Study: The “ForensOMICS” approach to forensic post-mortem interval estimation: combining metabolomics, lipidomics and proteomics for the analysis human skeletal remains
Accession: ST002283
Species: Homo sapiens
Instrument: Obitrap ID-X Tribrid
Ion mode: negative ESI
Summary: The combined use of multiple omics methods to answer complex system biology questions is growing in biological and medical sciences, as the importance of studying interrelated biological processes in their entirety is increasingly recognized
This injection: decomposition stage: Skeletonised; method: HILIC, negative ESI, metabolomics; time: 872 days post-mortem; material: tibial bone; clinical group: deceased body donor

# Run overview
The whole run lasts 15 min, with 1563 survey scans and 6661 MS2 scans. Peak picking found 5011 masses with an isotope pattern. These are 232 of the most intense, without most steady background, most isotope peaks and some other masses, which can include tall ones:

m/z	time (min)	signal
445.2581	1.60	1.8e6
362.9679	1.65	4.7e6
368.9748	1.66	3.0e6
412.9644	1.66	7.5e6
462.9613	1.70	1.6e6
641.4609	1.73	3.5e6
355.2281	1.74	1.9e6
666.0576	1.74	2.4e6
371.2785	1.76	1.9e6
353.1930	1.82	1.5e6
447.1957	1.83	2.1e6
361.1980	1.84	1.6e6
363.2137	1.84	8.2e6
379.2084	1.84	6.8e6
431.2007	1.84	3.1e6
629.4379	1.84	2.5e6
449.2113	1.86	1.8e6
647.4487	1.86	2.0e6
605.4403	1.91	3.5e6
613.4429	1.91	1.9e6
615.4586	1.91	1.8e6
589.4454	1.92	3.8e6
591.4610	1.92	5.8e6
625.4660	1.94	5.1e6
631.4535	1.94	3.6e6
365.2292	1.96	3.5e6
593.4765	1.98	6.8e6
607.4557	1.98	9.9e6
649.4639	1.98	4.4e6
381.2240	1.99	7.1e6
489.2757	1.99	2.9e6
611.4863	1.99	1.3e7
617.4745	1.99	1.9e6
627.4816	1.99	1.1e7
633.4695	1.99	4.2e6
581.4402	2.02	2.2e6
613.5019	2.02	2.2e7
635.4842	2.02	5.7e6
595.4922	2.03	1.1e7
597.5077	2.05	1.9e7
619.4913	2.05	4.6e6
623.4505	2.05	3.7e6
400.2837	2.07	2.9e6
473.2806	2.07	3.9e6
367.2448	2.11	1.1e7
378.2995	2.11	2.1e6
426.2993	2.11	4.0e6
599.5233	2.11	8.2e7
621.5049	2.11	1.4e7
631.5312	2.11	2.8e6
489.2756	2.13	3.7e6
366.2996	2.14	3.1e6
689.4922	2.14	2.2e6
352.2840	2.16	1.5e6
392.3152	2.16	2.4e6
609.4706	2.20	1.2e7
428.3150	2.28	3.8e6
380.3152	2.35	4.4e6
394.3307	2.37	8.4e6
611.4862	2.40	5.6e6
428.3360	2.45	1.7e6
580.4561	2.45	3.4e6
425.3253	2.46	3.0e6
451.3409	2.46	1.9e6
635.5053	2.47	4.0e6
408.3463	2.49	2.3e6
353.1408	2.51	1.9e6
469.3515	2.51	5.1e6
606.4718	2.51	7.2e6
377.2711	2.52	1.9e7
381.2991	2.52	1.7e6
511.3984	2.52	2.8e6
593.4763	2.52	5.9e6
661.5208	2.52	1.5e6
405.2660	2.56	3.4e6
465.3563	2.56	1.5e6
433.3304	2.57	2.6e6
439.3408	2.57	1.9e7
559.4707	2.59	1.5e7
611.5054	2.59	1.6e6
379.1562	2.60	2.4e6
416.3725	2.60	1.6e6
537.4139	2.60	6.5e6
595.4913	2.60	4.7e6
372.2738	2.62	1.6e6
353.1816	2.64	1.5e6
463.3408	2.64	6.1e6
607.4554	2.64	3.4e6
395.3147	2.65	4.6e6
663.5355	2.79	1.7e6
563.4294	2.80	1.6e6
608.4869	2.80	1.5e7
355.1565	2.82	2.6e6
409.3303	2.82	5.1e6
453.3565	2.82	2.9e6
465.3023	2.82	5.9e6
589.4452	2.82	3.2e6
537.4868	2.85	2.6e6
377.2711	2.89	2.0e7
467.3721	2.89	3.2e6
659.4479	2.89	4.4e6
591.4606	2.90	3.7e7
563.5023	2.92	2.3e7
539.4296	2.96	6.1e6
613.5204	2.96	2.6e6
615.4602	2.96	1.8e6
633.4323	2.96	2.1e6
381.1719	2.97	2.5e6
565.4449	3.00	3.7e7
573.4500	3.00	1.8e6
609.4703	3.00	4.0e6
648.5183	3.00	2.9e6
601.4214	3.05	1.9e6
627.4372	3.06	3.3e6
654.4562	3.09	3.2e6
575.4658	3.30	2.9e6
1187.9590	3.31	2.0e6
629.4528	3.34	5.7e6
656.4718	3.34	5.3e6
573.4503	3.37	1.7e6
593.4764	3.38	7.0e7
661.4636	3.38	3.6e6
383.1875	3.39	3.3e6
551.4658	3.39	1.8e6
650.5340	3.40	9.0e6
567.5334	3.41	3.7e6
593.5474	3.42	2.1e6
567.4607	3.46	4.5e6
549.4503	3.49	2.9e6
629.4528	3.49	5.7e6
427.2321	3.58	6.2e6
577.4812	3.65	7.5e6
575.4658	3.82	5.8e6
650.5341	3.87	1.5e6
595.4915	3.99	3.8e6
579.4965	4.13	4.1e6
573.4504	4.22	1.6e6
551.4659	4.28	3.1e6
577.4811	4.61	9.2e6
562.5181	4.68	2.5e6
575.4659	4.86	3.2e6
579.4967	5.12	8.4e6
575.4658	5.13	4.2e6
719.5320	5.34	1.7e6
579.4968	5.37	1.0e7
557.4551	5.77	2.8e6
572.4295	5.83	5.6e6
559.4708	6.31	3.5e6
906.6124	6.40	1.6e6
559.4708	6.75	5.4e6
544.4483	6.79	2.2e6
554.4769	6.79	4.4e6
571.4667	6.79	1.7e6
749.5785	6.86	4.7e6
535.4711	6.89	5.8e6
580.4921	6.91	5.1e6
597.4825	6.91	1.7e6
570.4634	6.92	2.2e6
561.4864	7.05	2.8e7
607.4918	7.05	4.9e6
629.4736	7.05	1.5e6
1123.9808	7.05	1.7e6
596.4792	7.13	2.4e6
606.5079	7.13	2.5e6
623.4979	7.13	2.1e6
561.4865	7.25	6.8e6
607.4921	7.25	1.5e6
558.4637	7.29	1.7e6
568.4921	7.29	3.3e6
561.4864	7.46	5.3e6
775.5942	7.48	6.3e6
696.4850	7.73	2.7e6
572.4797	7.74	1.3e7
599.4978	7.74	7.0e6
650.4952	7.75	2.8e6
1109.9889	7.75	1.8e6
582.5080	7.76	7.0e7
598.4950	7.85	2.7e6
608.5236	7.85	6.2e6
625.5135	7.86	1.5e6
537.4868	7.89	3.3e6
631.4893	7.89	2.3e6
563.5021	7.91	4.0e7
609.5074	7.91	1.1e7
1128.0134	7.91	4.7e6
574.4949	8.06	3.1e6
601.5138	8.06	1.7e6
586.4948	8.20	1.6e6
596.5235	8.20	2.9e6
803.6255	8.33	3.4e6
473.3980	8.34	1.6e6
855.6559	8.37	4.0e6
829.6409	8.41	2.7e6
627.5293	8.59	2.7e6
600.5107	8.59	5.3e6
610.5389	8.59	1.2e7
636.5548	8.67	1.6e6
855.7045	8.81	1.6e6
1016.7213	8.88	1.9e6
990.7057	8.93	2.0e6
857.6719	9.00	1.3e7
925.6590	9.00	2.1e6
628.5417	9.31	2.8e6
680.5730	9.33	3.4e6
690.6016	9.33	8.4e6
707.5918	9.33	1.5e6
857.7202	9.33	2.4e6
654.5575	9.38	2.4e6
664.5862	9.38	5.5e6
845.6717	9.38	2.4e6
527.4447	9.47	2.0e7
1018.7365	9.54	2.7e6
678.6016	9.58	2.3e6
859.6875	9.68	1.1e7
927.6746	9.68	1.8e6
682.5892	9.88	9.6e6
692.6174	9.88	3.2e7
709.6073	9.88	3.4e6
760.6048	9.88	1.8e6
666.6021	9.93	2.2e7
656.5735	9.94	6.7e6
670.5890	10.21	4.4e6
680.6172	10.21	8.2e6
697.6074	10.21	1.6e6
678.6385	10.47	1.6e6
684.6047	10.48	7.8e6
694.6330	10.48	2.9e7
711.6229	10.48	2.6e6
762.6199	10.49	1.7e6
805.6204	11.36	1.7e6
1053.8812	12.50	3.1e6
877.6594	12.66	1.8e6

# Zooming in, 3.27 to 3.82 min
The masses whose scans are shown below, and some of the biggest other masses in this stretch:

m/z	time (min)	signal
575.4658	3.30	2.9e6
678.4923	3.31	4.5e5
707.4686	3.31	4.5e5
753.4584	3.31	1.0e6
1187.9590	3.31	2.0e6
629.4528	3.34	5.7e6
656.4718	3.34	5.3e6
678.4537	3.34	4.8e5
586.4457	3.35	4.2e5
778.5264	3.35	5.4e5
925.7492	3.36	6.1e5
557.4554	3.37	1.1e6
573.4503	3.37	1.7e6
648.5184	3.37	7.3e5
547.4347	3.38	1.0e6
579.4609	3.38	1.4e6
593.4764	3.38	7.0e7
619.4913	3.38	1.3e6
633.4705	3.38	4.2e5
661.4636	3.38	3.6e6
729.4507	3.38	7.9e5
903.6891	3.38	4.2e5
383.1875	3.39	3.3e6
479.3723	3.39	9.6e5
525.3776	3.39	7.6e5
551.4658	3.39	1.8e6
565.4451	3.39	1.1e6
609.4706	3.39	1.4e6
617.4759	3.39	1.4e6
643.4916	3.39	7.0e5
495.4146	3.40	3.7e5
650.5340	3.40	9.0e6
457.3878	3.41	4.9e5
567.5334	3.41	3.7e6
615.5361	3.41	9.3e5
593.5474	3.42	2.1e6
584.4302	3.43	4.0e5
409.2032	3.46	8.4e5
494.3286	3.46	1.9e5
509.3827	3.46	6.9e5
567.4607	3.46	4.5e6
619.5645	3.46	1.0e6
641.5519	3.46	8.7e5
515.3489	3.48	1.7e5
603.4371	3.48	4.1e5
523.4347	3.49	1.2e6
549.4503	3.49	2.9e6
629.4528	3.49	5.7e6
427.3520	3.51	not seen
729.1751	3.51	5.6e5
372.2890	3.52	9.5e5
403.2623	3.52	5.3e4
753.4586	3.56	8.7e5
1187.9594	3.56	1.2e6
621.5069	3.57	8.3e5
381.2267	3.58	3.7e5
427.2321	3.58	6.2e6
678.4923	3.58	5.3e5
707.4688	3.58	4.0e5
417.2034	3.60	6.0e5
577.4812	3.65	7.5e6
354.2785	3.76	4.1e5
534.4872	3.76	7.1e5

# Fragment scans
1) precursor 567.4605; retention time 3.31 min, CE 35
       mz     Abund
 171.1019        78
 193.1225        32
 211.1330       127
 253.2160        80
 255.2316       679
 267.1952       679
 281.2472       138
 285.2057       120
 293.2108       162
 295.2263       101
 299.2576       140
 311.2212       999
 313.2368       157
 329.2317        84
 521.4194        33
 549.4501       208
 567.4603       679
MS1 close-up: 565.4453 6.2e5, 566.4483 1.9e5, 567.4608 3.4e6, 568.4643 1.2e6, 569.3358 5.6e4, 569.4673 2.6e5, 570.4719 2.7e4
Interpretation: Composition C34H63O6-; not identified further. (p = 0.97).
Peak assignments: 567.4603 precursor; 549.4501 C34H61O5- (loss of H2O); 329.2317 C18H33O5-; 313.2368 C18H33O4-; 311.2212 C18H31O4-; 299.2576 C18H35O3-; 295.2263 C18H31O3-; 293.2108 C18H29O3-; 285.2057 C16H29O4-; 281.2472 C18H33O2-; 267.1952 C16H27O3-; 255.2316 C16H31O2-; 253.2160 C16H29O2-; 211.1330 C12H19O3-; 171.1019 C9H15O3-

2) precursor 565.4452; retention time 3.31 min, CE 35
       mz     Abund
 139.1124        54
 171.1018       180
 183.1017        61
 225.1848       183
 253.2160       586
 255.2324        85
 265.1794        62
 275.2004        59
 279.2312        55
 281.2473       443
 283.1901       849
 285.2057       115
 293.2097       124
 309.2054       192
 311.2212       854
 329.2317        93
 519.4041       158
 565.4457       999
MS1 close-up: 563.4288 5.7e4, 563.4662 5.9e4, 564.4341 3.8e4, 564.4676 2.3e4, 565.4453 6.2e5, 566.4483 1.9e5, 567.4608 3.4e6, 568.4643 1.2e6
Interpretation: Composition C34H61O6-; not identified further. (p = 0.98). Class: Fatty Acyls.
Peak assignments: 565.4457 precursor; 519.4041 C32H55O5- (loss of C2H6O); 329.2317 C18H33O5-; 311.2212 C18H31O4-; 309.2054 C18H29O4-; 293.2097 C18H29O3-; 285.2057 C16H29O4-; 283.1901 C16H27O4-; 281.2473 C18H33O2-; 279.2312 C18H31O2-; 275.2004 C18H27O2-; 265.1794 C16H25O3-; 255.2324 C16H31O2-; 253.2160 C16H29O2-; 225.1848 C14H25O2-; 183.1017 C10H15O3-; 171.1018 C9H15O3-; 139.1124 C9H15O-

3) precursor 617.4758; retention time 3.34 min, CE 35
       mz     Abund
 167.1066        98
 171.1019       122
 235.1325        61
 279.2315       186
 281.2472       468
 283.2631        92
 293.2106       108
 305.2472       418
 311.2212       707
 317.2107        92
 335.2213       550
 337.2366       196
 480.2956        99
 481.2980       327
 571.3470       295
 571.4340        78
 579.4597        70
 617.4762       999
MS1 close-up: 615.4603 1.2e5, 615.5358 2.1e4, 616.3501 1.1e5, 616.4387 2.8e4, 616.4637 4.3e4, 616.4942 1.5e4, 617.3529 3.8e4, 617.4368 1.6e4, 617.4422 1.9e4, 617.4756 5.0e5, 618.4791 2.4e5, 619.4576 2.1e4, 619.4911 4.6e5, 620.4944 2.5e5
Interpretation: Tentatively the lipid FA 36:5;O2 (C36H62O4, [M+CH3COO]-). Another ion of the same compound would help confirm this. (p = 0.64).
Peak assignments: 617.4762 precursor; 579.4597 C35H63O6- (loss of C3H2); 571.4340 C36H59O5- (loss of C2H6O); 337.2366 C20H33O4-; 335.2213 C20H31O4-; 317.2107 C20H29O3-; 311.2212 C18H31O4-; 305.2472 C20H33O2-; 293.2106 C18H29O3-; 283.2631 C18H35O2-; 281.2472 C18H33O2-; 279.2315 C18H31O2-; 235.1325 C14H19O3-; 171.1019 C9H15O3-; 167.1066 C10H15O2-

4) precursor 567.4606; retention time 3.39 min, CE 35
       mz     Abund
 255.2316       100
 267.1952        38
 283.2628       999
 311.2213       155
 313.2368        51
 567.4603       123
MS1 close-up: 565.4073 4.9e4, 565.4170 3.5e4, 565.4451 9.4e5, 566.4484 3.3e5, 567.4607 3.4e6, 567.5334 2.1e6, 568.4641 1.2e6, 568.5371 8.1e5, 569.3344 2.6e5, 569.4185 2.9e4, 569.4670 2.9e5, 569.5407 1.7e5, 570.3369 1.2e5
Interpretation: Likely formula C34H64O6 ([M-H]-, ion C34H63O6-). (p = 0.86).
Peak assignments: 567.4603 precursor; 313.2368 C18H33O4-; 311.2213 C18H31O4-; 283.2628 C18H35O2-; 255.2316 C16H31O2-
Structure candidates for C34H64O6 [M-H]-, most likely first: Takinolide dimer, CCCCCCCCCCCC1(CO)CCCC(=O)OC(CO)(CCCCCCCCCCC)CCCC(=O)O1 0.11; other 0.89

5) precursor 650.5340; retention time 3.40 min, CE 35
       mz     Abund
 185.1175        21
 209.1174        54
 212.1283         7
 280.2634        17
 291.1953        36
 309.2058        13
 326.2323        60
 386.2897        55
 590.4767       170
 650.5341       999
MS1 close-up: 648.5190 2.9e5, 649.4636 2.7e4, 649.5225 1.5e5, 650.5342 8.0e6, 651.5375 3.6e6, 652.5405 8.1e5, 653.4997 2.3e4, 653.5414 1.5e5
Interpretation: Ion formula probably C39H72NO6-. (p = 0.54).
Peak assignments: 650.5341 precursor; 590.4767 C36H64NO5- (loss of C3H8O); 386.2897 C21H40NO5-; 326.2323 C18H32NO4-; 309.2058 C18H29O4-; 291.1953 C18H27O3-; 280.2634 C18H34NO-; 209.1174 C12H17O3-; 185.1175 C10H17O3-

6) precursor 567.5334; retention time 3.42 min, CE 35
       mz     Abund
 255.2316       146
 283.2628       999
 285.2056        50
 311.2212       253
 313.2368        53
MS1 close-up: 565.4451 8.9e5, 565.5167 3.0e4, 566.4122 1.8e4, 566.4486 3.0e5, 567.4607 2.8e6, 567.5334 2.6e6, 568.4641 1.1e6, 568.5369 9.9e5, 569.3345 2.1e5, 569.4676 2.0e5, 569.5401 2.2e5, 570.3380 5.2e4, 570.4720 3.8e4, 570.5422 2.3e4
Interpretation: Ion formula probably C36H71O4-. (p = 0.63) The spectrum may be mixed.
Peak assignments: 313.2368 C18H33O4-; 285.2056 C16H29O4-; 283.2628 C18H35O2-; 255.2316 C16H31O2-

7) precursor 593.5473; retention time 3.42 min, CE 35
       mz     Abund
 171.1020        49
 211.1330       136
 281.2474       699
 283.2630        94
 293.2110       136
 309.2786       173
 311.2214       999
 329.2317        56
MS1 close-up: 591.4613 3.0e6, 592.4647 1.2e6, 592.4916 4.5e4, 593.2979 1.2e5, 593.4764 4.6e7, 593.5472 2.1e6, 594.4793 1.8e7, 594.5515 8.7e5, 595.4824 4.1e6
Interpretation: Likely formula C38H74O4 ([M-H]-, ion C38H73O4-). (p = 0.85) Class: Fatty Acyls. This scan alone may not settle the call. The spectrum may be mixed.
Peak assignments: 311.2214 C18H31O4-; 309.2786 C20H37O2-; 293.2110 C18H29O3-; 283.2630 C18H35O2-; 281.2474 C18H33O2-; 211.1330 C12H19O3-; 171.1020 C9H15O3-
Structure candidates for C38H74O4 [M-H]-, most likely first: 15-octadecanoyloxyicosanoic acid, CCCCCCCCCCCCCCCCCC(=O)OC(CCCCC)CCCCCCCCCCCCCC(=O)O 0.07; 13-octadecanoyloxyicosanoic acid, CCCCCCCCCCCCCCCCCC(=O)OC(CCCCCCC)CCCCCCCCCCCC(=O)O 0.05; 14-octadecanoyloxyicosanoic acid, CCCCCCCCCCCCCCCCCC(=O)OC(CCCCCC)CCCCCCCCCCCCC(=O)O 0.05; 9-octadecanoyloxyicosanoic acid, CCCCCCCCCCCCCCCCCC(=O)OC(CCCCCCCCCCC)CCCCCCCC(=O)O 0.04; 7-octadecanoyloxyicosanoic acid, CCCCCCCCCCCCCCCCCC(=O)OC(CCCCCCCCCCCCC)CCCCCC(=O)O 0.04; other 0.75

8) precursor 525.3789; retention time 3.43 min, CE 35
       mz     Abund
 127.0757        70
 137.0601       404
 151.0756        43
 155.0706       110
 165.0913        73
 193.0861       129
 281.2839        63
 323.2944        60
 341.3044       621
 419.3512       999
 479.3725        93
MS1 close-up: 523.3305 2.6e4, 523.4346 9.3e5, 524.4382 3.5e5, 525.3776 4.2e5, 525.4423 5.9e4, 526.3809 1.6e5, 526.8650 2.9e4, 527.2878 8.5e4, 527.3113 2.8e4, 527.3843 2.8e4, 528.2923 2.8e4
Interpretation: Composition C30H53O7-; not identified further. (p = 0.99).
Peak assignments: 479.3725 C29H51O5- (loss of CH2O2); 419.3512 C27H47O3-; 341.3044 C21H41O3-; 323.2944 C21H39O2-; 281.2839 C19H37O-; 193.0861 C11H13O3-; 165.0913 C10H13O2-; 155.0706 C8H11O3-; 151.0756 C9H11O2-; 137.0601 C8H9O2-; 127.0757 C7H11O2-

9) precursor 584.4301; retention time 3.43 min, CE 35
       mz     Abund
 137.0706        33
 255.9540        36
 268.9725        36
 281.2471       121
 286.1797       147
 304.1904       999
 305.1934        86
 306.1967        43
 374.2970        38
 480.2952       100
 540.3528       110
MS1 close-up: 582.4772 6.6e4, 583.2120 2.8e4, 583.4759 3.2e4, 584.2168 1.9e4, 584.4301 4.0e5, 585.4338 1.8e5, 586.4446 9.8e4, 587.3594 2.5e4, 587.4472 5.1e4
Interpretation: Ion formula probably C36H58NO5-. (p = 0.53).
Peak assignments: 304.1904 C18H26NO3-; 286.1797 C18H24NO2-; 281.2471 C18H33O2-
Structure candidates for C36H59NO5 [M-H]-, most likely first: CCC=CCC=CC(C=CCCCCCC(=O)NCC(=O)O)OC(=O)CCCCCCCC=CCC=CCCCCC 0.13; other 0.87

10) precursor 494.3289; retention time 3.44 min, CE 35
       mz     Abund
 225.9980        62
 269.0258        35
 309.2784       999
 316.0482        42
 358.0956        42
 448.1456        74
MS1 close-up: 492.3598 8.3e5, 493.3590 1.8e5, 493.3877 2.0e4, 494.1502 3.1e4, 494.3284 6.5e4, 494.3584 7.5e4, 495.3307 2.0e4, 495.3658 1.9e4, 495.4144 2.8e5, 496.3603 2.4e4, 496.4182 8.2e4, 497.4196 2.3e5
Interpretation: Formula candidates: C28H48NO4S-, score 0.21; C24H49NO7P-, score 0.19. The spectrum may be mixed.

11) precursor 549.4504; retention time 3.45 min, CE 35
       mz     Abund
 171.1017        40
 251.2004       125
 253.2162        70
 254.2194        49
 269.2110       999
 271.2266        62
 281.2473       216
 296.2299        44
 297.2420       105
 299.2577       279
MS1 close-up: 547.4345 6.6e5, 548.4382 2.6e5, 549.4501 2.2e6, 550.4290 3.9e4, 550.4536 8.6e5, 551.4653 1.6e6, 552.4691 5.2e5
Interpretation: Appears at about the same time as scan 1, which has this ion among its fragments, so it may be a piece formed before the scan. Without that clue: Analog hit: *OC(C=CCCCCCCCC)CCCCCCC(=O)O with * = one 16:1 acyl chain | [M-H]- | delta +15.9949 | +O. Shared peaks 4, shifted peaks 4. Likely C34H62O5, observed as [M-H]-. Treat the relationship as a lead only.
Peak assignments: 297.2420 C18H33O3-; 281.2473 C18H33O2-; 271.2266 C16H31O3-; 269.2110 C16H29O3-; 253.2162 C16H29O2-

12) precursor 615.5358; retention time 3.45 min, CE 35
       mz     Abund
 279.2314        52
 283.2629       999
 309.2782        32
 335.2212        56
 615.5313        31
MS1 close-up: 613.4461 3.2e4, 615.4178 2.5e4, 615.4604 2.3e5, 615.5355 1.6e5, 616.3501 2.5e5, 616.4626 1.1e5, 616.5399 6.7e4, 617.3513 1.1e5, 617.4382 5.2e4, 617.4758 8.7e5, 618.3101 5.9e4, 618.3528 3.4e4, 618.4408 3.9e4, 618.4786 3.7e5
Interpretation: Likely formula C40H72O4 ([M-H]-, ion C40H71O4-). (p = 0.96).
Peak assignments: 615.5313 precursor; 335.2212 C20H31O4-; 283.2629 C18H35O2-; 279.2314 C18H31O2-
Structure candidates for C40H72O4 [M-H]-, most likely first: 9-octadecanoyloxydocosa-10,13,16-trienoic acid, CCCCCC=CCC=CCC=CC(CCCCCCCC(=O)O)OC(=O)CCCCCCCCCCCCCCCCC 0.28; other 0.72

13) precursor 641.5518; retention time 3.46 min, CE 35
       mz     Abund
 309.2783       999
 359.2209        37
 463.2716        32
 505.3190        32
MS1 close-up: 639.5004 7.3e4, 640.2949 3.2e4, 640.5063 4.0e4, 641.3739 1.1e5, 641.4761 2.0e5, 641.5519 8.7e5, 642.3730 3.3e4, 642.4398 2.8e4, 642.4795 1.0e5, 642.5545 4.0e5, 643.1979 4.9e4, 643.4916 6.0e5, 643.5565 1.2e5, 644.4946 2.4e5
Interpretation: Tentatively 7-[(Z)-icos-11-enoyl]oxyicosanoic acid, CCCCCCCCC=CCCCCCCCCCC(=O)OC(CCCCCCCCCCCCC)CCCCCC(=O)O or a related isomer (C40H76O4, [M+Na-2H]-). (p = 0.51) Class: Fatty Acyls. Another ion of the same compound would help confirm this.

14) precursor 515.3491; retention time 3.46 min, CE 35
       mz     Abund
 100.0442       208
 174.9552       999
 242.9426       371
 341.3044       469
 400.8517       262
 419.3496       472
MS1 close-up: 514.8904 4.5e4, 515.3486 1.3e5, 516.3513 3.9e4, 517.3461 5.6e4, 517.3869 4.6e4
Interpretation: Ion formula probably C29H52ClO5-. Another ion of the same compound would help confirm this. Much of the strong signal is not assigned to this ion.

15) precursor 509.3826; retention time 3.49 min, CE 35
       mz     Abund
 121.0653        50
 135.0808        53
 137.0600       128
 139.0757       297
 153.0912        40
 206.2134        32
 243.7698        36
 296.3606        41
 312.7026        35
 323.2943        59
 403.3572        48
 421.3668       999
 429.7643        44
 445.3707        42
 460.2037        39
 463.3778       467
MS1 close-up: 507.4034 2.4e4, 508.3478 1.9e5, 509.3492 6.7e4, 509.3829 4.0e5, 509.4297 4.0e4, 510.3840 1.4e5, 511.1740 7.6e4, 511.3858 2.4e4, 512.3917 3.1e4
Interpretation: Composition C30H53O6-; not identified further. (p = 0.99).
Peak assignments: 463.3778 C29H51O4- (loss of CH2O2); 445.3707 C29H49O3- (loss of CH2O2 + H2O); 421.3668 C27H49O3- (loss of C3H4O3); 403.3572 C27H47O2-; 323.2943 C21H39O2-; 139.0757 C8H11O2-; 137.0600 C8H9O2-; 135.0808 C9H11O-; 121.0653 C8H9O-

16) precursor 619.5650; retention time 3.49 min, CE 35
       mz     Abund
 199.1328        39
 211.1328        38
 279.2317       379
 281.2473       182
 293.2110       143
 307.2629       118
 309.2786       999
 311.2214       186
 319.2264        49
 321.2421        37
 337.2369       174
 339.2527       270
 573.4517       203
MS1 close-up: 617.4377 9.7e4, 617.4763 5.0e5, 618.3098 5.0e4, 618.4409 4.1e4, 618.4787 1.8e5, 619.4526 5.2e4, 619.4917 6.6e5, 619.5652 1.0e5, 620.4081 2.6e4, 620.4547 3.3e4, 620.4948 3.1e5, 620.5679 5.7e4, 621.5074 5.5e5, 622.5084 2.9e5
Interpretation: Composition C40H75O4-; not identified further. (p = 0.91). Class: Fatty Acyls.
Peak assignments: 339.2527 C20H35O4-; 337.2369 C20H33O4-; 319.2264 C20H31O3-; 311.2214 C18H31O4-; 309.2786 C20H37O2-; 307.2629 C20H35O2-; 293.2110 C18H29O3-; 281.2473 C18H33O2-; 279.2317 C18H31O2-

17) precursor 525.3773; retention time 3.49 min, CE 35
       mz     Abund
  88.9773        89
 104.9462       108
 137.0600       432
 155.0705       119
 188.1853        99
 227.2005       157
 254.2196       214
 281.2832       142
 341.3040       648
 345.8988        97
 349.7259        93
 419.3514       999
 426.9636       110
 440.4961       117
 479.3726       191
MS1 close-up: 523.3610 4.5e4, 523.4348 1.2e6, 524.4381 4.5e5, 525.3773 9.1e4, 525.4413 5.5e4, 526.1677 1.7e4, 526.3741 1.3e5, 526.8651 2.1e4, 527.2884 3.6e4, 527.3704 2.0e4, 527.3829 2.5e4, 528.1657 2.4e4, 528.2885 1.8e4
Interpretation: Composition C30H53O7-; not identified further. (p = 0.99).
Peak assignments: 479.3726 C29H51O5- (loss of CH2O2); 419.3514 C27H47O3-; 341.3040 C21H41O3-; 281.2832 C19H37O-; 227.2005 C14H27O2-; 155.0705 C8H11O3-; 137.0600 C8H9O2-

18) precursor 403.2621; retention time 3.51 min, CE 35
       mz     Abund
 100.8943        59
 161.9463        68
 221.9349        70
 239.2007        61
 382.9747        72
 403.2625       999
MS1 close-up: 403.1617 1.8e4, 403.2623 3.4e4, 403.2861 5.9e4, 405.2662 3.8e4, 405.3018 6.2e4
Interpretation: Composition C28H35O2-; not identified further. This scan alone may not settle the call. The spectrum may be mixed.

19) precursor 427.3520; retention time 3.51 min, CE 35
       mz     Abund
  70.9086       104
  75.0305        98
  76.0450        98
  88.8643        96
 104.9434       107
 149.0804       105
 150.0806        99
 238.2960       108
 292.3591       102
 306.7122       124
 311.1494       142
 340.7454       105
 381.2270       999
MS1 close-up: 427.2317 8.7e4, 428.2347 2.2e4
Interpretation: Ion formula probably C24H47N2O4-. This scan alone may not settle the call. Much of the strong signal is not assigned to this ion.

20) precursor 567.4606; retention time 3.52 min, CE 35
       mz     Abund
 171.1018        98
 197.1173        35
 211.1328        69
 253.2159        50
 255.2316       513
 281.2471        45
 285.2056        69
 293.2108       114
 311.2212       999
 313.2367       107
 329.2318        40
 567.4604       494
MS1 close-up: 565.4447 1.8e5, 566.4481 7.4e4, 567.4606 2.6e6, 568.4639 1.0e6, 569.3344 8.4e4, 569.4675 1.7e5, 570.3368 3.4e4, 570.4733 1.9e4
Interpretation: Composition C34H63O6-; not identified further. (p = 0.99). Class: Fatty Acyls.
Peak assignments: 567.4604 precursor; 329.2318 C18H33O5-; 313.2367 C18H33O4-; 311.2212 C18H31O4-; 293.2108 C18H29O3-; 285.2056 C16H29O4-; 281.2471 C18H33O2-; 255.2316 C16H31O2-; 253.2159 C16H29O2-; 211.1328 C12H19O3-; 171.1018 C9H15O3-

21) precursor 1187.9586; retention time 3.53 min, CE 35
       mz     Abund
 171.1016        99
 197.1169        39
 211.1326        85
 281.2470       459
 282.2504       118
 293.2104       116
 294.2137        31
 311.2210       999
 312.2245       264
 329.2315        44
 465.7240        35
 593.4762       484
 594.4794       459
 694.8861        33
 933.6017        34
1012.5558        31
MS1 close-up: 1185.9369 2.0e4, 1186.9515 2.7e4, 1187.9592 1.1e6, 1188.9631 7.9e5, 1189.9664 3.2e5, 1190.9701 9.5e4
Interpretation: Composition C72H131O12-; not identified further. (p = 0.96). Class: Fatty Acyls. Another ion of the same compound would help confirm this.
Peak assignments: 329.2315 C18H33O5-; 311.2210 C18H31O4-; 293.2104 C18H29O3-; 281.2470 C18H33O2-; 211.1326 C12H19O3-; 171.1016 C9H15O3-

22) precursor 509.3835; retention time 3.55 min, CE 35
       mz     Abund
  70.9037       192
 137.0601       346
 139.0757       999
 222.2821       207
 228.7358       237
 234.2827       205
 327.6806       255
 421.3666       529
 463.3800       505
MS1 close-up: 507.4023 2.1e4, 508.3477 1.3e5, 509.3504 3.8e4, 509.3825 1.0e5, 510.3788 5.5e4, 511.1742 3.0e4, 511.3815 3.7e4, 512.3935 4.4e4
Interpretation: Composition C30H53O6-; not identified further. (p = 0.99).
Peak assignments: 463.3800 C29H51O4- (loss of CH2O2); 421.3666 C27H49O3- (loss of C3H4O3); 139.0757 C8H11O2-; 137.0601 C8H9O2-

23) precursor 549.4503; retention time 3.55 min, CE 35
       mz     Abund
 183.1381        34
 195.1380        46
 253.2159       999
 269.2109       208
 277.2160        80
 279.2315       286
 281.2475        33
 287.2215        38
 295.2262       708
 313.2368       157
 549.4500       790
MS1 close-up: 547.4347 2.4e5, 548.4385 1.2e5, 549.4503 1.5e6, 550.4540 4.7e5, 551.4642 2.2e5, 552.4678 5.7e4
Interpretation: This mass peaks at the same time as that of scan 1, whose fragments include this mass, so it may be a piece broken off in the ion source. From this scan alone: Composition C34H61O5-; not identified further. (p = 1.00). Class: Fatty Acyls.
Peak assignments: 549.4500 precursor; 313.2368 C18H33O4-; 295.2262 C18H31O3-; 279.2315 C18H31O2-; 277.2160 C18H29O2-; 269.2109 C16H29O3-; 253.2159 C16H29O2-; 195.1380 C12H19O2-

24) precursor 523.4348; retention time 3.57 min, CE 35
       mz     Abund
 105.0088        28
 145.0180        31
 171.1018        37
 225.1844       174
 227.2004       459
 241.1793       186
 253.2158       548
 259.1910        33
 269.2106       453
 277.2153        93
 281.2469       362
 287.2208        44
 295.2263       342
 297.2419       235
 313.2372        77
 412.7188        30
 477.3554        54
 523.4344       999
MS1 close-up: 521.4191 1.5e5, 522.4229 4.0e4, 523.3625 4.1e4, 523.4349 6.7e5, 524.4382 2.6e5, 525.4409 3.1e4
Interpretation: Likely formula C32H60O5 ([M-H]-, ion C32H59O5-). (p = 0.97).
Peak assignments: 523.4344 precursor; 313.2372 C18H33O4-; 297.2419 C18H33O3-; 295.2263 C18H31O3-; 287.2208 C16H31O4-; 281.2469 C18H33O2-; 277.2153 C18H29O2-; 269.2106 C16H29O3-; 259.1910 C14H27O4-; 253.2158 C16H29O2-; 241.1793 C14H25O3-; 227.2004 C14H27O2-; 225.1844 C14H25O2-; 171.1018 C9H15O3-
Structure candidates for C32H60O5 [M-H]-, most likely first: CCCCCC=CCC(O)C(CCCCCCCC(=O)O)OC(=O)CCCCCCCCCCCCC (in silico) 0.07; other 0.93

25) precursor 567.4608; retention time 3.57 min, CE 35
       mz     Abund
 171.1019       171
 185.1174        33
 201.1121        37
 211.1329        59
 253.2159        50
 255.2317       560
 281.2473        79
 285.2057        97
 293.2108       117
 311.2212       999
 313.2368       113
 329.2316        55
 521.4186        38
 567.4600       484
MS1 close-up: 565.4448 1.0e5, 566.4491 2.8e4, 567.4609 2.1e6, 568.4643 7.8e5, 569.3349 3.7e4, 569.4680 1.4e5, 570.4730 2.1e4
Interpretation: Composition C34H63O6-; not identified further. (p = 0.99). Class: Fatty Acyls.
Peak assignments: 567.4600 precursor; 329.2316 C18H33O5-; 313.2368 C18H33O4-; 311.2212 C18H31O4-; 293.2108 C18H29O3-; 285.2057 C16H29O4-; 281.2473 C18H33O2-; 255.2317 C16H31O2-; 253.2159 C16H29O2-; 211.1329 C12H19O3-; 171.1019 C9H15O3-

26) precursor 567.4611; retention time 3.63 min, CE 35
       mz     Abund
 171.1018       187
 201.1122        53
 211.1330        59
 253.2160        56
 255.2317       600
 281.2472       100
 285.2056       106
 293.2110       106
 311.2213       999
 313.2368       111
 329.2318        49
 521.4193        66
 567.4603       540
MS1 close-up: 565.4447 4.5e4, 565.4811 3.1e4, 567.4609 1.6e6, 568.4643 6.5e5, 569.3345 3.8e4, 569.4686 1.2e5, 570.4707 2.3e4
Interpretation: Composition C34H63O6-; not identified further. (p = 0.99). Class: Fatty Acyls.
Peak assignments: 567.4603 precursor; 521.4193 C32H57O5- (loss of C2H6O); 329.2318 C18H33O5-; 313.2368 C18H33O4-; 311.2213 C18H31O4-; 293.2110 C18H29O3-; 285.2056 C16H29O4-; 281.2472 C18H33O2-; 255.2317 C16H31O2-; 253.2160 C16H29O2-; 211.1330 C12H19O3-; 201.1122 C10H17O4-; 171.1018 C9H15O3-

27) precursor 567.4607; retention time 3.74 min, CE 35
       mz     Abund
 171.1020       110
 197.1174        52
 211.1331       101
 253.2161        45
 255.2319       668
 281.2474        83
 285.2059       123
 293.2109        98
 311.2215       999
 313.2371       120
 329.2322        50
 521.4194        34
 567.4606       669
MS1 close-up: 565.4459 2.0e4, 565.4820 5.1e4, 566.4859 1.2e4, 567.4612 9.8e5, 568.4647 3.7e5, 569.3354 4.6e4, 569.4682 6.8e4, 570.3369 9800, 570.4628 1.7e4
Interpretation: Composition C34H63O6-; not identified further. (p = 0.99). Class: Fatty Acyls.
Peak assignments: 567.4606 precursor; 329.2322 C18H33O5-; 313.2371 C18H33O4-; 311.2215 C18H31O4-; 293.2109 C18H29O3-; 285.2059 C16H29O4-; 281.2474 C18H33O2-; 255.2319 C16H31O2-; 253.2161 C16H29O2-; 211.1331 C12H19O3-; 197.1174 C11H17O3-; 171.1020 C9H15O3-

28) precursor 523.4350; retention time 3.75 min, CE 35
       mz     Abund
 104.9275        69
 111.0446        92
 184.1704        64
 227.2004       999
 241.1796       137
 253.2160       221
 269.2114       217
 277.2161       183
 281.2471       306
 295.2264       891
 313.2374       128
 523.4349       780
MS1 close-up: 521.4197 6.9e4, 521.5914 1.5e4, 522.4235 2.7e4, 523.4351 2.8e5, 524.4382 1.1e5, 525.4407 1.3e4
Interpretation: Composition C32H59O5-; not identified further. (p = 0.99).
Peak assignments: 523.4349 precursor; 313.2374 C18H33O4-; 295.2264 C18H31O3-; 281.2471 C18H33O2-; 277.2161 C18H29O2-; 269.2114 C16H29O3-; 253.2160 C16H29O2-; 241.1796 C14H25O3-; 227.2004 C14H27O2-; 111.0446 C6H7O2-

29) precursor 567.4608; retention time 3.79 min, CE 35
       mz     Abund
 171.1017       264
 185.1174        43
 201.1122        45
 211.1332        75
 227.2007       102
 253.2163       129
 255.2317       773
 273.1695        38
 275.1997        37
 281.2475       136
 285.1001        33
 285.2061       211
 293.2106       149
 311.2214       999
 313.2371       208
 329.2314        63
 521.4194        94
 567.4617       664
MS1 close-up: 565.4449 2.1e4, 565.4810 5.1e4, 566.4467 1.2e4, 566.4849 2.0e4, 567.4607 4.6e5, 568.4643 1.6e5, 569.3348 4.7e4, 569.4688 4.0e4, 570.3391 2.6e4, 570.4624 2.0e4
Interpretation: Composition C34H63O6-; not identified further. (p = 0.99).
Peak assignments: 567.4617 precursor; 521.4194 C32H57O5- (loss of C2H6O); 329.2314 C18H33O5-; 313.2371 C18H33O4-; 311.2214 C18H31O4-; 293.2106 C18H29O3-; 285.2061 C16H29O4-; 281.2475 C18H33O2-; 255.2317 C16H31O2-; 253.2163 C16H29O2-; 227.2007 C14H27O2-; 211.1332 C12H19O3-; 201.1122 C10H17O4-; 185.1174 C10H17O3-; 171.1017 C9H15O3-

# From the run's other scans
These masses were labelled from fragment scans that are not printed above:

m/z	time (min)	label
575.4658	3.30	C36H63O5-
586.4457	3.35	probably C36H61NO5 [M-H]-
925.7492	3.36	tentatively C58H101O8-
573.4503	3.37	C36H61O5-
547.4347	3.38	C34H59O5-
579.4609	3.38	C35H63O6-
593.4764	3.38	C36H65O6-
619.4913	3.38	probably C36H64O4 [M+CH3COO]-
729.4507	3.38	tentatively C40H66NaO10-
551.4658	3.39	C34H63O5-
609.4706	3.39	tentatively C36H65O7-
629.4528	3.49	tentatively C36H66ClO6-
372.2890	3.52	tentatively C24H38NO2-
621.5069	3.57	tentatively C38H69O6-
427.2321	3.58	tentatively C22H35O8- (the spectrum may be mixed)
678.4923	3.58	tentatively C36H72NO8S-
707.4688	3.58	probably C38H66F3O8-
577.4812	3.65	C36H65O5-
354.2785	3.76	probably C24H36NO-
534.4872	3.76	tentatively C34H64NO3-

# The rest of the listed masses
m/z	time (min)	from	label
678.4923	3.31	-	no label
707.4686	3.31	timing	probably [M+CF3COO]- of the molecule that gives 593.4764 (C36H66O6)
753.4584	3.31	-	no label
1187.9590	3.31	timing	probably [2M-H]- of the molecule that gives 593.4764 (C36H66O6)
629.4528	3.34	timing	probably [M+Cl]- of the molecule that gives 593.4764 (C36H66O6)
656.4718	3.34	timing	probably [M+NO3]- of the molecule that gives 593.4764 (C36H66O6)
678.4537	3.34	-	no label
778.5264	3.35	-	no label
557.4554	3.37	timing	probably [M-H]- of the molecule that gives 617.4759 (tentatively FA 36:5;O2)
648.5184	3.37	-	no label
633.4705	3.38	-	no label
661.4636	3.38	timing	probably [M-H+HCOONa]- of the molecule that gives 593.4764 (C36H66O6)
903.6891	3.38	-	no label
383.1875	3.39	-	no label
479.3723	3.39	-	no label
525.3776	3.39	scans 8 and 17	C30H53O7-
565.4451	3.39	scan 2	C34H61O6-
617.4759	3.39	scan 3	tentatively FA 36:5;O2, C36H62O4 [M+CH3COO]-
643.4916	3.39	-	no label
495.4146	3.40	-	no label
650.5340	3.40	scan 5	tentatively C39H72NO6-
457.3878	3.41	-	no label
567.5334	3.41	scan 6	tentatively C36H71O4- (the spectrum may be mixed)
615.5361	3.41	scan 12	probably C40H72O4 [M-H]-
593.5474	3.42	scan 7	probably C38H74O4 [M-H]- (the spectrum may be mixed)
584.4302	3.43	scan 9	tentatively C36H58NO5-
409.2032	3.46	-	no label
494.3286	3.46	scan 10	no label
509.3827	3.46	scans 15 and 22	C30H53O6-
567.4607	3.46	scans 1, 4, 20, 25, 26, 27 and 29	probably C34H64O6 [M-H]-
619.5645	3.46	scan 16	C40H75O4-
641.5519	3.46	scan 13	tentatively 7-[(Z)-icos-11-enoyl]oxyicosanoic acid or an isomer, C40H76O4 [M+Na-2H]-
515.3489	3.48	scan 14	tentatively C29H52ClO5- (the spectrum may be mixed)
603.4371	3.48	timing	probably [M+Cl]- of the molecule that gives 567.4607 (C34H64O6)
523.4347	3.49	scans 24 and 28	probably C32H60O5 [M-H]-
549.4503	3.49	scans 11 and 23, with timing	C34H61O5-, probably an in-source fragment of the molecule that gives 567.4607 (C34H64O6)
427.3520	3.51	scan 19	tentatively C24H47N2O4- (the spectrum may be mixed) (not in the survey scan, so doubtful)
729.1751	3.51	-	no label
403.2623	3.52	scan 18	probably C28H35O2- (the spectrum may be mixed)
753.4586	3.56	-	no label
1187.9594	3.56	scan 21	probably C72H131O12-
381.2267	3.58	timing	probably [M-H]- of the molecule that gives 427.2321 (tentatively C21H34O6)
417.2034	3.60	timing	probably [M+Cl]- of the molecule that gives 427.2321 (tentatively C21H34O6)

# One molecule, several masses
- At 3.38 min, 6 masses probably come from one molecule, C36H66O6: 593.4764 [M-H]-, 629.4528 [M+Cl]-, 656.4718 [M+NO3]-, 661.4636 [M-H+HCOONa]-, 707.4686 [M+CF3COO]- and 1187.9590 [2M-H]-.
- At 3.39 min, 2 masses probably come from one molecule, tentatively FA 36:5;O2 (C36H62O4): 617.4759 [M+CH3COO]- and 557.4554 [M-H]-.
- At 3.46 min, 3 masses probably come from one molecule, C34H64O6: 567.4607 [M-H]-, 603.4371 [M+Cl]- and 549.4503 fragment.
- At 3.58 min, 3 masses probably come from one molecule, C21H34O6: 427.2321 [M+HCOO]-, 381.2267 [M-H]- and 417.2034 [M+Cl]-.